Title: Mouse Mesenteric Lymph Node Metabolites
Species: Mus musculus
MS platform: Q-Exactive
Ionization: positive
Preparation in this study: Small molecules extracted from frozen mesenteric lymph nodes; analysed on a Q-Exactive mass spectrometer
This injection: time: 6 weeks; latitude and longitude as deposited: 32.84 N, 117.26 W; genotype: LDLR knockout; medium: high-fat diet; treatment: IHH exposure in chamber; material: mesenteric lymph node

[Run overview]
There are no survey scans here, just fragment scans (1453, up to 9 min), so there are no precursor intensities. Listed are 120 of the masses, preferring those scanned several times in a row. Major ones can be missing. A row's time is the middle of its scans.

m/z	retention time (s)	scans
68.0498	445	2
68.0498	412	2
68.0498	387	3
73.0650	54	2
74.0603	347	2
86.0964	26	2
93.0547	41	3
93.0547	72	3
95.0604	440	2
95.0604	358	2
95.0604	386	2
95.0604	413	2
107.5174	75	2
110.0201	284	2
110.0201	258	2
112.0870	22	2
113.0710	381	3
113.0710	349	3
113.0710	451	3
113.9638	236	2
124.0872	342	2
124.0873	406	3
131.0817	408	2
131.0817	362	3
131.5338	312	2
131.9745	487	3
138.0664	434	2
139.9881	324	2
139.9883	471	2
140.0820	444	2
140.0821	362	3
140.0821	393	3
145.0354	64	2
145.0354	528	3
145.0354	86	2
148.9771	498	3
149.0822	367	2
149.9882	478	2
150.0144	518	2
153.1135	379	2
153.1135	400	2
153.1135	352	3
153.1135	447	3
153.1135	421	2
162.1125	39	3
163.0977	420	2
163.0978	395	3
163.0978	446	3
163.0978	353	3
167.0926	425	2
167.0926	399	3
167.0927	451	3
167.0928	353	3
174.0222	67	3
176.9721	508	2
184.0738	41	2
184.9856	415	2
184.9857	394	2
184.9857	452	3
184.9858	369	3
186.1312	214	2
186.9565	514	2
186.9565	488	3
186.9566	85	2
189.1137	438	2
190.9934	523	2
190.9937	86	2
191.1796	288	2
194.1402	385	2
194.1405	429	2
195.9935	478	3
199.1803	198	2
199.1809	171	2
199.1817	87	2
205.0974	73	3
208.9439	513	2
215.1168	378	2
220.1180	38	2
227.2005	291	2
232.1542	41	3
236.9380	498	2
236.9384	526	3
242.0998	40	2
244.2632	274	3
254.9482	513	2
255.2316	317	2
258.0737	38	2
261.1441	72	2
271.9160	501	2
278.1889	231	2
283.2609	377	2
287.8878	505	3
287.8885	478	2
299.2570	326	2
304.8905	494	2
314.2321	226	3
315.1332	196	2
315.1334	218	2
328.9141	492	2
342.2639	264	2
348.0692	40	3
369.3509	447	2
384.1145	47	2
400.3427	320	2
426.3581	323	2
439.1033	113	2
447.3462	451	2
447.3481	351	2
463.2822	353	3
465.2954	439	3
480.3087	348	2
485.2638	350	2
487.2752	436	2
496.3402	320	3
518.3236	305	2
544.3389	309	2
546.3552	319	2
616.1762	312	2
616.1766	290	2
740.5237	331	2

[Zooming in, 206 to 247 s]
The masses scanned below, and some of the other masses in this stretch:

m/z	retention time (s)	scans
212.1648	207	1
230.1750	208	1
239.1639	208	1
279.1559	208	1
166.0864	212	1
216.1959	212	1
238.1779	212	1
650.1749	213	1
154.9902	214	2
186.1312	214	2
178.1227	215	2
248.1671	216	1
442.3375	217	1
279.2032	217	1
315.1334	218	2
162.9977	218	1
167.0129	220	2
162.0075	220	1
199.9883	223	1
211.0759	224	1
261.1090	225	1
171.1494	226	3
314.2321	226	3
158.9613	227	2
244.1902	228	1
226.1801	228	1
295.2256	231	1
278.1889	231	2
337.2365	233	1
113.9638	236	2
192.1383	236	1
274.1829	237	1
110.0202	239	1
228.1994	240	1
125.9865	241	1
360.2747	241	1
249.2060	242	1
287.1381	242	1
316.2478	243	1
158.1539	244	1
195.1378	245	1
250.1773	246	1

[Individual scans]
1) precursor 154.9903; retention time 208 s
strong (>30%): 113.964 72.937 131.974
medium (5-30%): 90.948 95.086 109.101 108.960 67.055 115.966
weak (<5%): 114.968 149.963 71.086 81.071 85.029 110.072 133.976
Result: Reads as inorganic or metal-containing ion. (p = 0.80)

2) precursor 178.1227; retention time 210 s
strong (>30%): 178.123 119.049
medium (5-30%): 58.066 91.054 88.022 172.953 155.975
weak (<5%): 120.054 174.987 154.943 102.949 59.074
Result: Ion C11H16NO+, likely [M+H]+ of C11H15NO; structure open. This scan alone may not settle the call. (p = 0.86)

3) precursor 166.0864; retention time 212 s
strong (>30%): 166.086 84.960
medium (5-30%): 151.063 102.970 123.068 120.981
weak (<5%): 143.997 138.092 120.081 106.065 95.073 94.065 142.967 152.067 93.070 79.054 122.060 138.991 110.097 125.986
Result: Fragments: 138.092 C8H12NO+, 120.081 C8H10N+, 106.065 C7H8N+. Ion C9H12NO2+, likely [M+H]+ of C9H11NO2; structure open.

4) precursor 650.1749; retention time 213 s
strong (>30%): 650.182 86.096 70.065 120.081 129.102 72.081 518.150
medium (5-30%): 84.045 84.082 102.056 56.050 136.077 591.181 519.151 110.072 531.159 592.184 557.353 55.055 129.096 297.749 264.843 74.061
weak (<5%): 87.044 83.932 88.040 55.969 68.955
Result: Low-mass fragments fit 120.081 C8H10N+, 86.096 C5H12N+, 84.045 C4H6NO+, 72.081 C4H10N+, 70.065 C4H8N+.

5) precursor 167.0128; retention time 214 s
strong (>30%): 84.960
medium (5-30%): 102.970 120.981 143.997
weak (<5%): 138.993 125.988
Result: Reads as inorganic or metal-containing ion. (p = 0.80)

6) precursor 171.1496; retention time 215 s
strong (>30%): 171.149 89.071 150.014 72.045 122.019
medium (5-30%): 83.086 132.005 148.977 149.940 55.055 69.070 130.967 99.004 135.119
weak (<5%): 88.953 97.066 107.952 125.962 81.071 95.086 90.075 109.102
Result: Tentatively 3-Cyclohexyl-1,1-dimethylurea, CN(C)C(=O)NC1CCCCC1 (C9H18N2O, [M+H]+).

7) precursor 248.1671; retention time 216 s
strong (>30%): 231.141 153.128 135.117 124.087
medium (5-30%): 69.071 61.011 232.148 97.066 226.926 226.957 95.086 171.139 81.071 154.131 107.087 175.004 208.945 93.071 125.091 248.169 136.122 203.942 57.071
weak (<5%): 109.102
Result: The ion is C12H26NO2S+. (p = 0.93)

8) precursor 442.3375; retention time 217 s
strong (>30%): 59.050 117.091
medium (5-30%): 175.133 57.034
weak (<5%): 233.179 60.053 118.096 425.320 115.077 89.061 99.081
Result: Fragment formulas: 117.091 C6H13O2+, 59.050 C3H7O+. [M+NH4]+ of C21H44O8, probably PPG (7), CC(O)COC(C)COC(C)COC(C)COC(C)COC(C)COC(C)CO. (p = 0.85). Likely class: Organooxygen compounds.
Structure candidates for C21H44O8 [M+NH4]+, most likely first:
- PPG (7), CC(O)COC(C)COC(C)COC(C)COC(C)COC(C)COC(C)CO (0.85)
- CC(O)COCC(C)OCC(C)OCC(C)OCC(C)OCC(C)OCC(C)O (0.03)
- something else (0.12)

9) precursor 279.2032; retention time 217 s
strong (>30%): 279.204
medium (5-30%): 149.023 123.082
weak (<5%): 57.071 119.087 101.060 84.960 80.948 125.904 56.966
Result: The ion is C14H28N2NaO2+. Another ion of the same compound would help confirm this.

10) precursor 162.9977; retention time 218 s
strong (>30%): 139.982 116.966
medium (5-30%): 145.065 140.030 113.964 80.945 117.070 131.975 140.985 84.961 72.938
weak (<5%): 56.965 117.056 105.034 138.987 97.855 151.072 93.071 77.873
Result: Reads as inorganic or metal-containing ion. This scan alone may not settle the call. (p = 0.78)

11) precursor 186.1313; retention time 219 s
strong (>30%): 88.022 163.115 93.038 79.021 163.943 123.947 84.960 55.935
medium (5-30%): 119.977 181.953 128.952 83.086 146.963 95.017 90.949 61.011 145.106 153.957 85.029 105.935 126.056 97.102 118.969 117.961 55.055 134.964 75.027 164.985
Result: Peaks explained: 88.022 C3H6NS+, 83.086 C6H11+, 61.011 C2H5S+. Ion formula probably C10H20NS+. Much of the strong signal is not assigned to this ion.

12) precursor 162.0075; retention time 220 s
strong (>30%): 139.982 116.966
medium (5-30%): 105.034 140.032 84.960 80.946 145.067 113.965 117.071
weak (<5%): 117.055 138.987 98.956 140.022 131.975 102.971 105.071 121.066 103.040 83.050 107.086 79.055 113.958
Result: Reads as inorganic or metal-containing ion. (p = 0.80)

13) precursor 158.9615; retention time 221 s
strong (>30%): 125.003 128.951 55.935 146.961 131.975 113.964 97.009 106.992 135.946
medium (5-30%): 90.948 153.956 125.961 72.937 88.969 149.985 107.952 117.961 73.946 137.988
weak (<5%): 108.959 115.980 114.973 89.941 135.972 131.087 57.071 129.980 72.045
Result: Reads as salt cluster ion. (p = 0.80)

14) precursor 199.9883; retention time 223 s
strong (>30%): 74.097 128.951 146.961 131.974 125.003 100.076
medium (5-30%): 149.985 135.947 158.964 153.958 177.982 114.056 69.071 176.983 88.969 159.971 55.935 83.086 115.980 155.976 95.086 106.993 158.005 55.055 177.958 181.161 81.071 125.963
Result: Reads as inorganic or metal-containing ion. (p = 0.80)

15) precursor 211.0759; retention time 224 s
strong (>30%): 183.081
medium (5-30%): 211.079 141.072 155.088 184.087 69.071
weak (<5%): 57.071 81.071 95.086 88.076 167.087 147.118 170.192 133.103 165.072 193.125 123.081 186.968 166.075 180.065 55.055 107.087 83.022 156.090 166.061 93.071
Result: Ion formula probably C14H11O2+. The call may need more than this one scan. (p = 0.84)

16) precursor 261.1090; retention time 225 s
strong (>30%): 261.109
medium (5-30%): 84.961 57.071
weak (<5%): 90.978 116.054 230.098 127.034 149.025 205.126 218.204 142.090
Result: Ion formula probably C13H18NaO4+. Another ion of the same compound would help confirm this.

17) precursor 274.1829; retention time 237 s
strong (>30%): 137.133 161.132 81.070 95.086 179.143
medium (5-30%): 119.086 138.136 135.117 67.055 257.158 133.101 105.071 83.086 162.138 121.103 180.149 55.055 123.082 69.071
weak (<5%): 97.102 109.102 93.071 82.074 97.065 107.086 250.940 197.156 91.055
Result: The ion is C14H28NO2S+. (p = 0.96)

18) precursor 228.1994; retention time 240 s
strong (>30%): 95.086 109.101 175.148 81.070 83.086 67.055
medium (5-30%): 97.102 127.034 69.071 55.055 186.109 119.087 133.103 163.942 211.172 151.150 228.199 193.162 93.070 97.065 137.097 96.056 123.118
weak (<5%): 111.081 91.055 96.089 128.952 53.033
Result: No annotation.

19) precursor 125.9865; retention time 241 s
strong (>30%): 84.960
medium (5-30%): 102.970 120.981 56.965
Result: Probably not a sample metabolite as such: calcium adduct ion, CaC3H4NO2+. (p = 0.65)

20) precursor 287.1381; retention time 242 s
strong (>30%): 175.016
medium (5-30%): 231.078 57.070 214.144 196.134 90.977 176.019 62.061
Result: Low-mass fragments fit 62.061 C2H8NO+, 57.070 C4H9+.

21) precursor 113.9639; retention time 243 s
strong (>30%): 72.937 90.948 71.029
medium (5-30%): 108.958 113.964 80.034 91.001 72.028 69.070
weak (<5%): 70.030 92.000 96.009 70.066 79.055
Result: Probably not a sample metabolite as such: iron adduct ion, FeC2H4NO+. (p = 0.97)

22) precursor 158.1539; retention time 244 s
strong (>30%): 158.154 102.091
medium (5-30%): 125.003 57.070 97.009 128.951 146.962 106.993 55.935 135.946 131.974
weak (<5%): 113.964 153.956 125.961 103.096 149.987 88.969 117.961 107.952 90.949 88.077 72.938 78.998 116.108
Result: Assigned ions: 102.091 C5H12NO+, 57.070 C4H9+. Ion C9H20NO+, likely [M+H]+ of C9H19NO; structure open.

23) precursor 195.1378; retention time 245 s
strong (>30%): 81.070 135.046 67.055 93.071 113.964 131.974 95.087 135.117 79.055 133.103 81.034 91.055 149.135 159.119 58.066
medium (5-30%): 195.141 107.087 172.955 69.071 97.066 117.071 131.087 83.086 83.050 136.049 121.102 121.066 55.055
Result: Assigned ions: 95.087 C7H11+, 93.071 C7H9+, 81.070 C6H9+, 67.055 C5H7+. The ion is C12H19O2+. (p = 1.00)

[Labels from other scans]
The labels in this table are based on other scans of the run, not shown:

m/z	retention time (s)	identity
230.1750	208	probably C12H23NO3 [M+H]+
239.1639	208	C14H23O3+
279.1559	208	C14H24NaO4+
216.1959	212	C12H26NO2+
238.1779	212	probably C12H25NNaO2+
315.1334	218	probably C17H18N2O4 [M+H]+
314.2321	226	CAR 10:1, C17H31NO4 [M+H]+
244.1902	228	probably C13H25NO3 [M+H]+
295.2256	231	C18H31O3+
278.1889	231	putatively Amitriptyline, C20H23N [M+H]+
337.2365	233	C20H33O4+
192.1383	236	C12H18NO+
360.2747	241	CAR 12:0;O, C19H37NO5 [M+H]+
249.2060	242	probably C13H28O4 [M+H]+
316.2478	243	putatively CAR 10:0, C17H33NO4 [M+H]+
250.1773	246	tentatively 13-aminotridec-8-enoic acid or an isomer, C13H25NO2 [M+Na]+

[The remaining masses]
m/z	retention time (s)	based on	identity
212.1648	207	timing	probably [M+H-H2O]+ of the molecule that gives 230.1750 (C12H23NO3)
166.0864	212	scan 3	probably C9H11NO2 [M+H]+
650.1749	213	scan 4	unknown
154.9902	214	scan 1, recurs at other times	probably an inorganic or metal-containing ion (perhaps background, or a peak's tail)
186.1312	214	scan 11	tentatively C10H20NS+ (the spectrum may be mixed)
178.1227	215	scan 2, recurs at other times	probably C11H15NO [M+H]+ (perhaps background, or a peak's tail)
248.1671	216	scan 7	C12H26NO2S+
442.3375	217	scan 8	likely PPG (7), C21H44O8 [M+NH4]+, usually a lab contaminant
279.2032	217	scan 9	probably C14H28N2NaO2+
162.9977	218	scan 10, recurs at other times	probably an inorganic or metal-containing ion (perhaps background, or a peak's tail)
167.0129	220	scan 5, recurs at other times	probably an inorganic or metal-containing ion (perhaps background, or a peak's tail)
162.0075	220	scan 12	probably an inorganic or metal-containing ion
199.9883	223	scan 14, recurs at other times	probably an inorganic or metal-containing ion (perhaps background, or a peak's tail)
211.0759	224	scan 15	tentatively C14H11O2+
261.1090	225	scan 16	tentatively C13H18NaO4+
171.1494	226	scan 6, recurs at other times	tentatively 3-Cyclohexyl-1,1-dimethylurea, C9H18N2O [M+H]+ (perhaps background, or a peak's tail)
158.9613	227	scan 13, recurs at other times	probably a salt cluster ion (perhaps background, or a peak's tail)
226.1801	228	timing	probably [M+H-H2O]+ of the molecule that gives 244.1902 (C13H25NO3)
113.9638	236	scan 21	probably an iron adduct ion
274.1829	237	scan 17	C14H28NO2S+
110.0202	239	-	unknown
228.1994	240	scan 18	unknown
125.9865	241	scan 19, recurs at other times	probably a calcium adduct ion (perhaps background, or a peak's tail)
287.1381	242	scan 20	unknown
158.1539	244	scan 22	probably C9H19NO [M+H]+
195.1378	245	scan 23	C12H19O2+

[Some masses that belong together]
- At 208 s, 2 masses probably come from one molecule, C12H23NO3: 230.1750 [M+H]+ and 212.1648 [M+H-H2O]+.
- At 228 s, 2 masses probably come from one molecule, C13H25NO3: 244.1902 [M+H]+ and 226.1801 [M+H-H2O]+.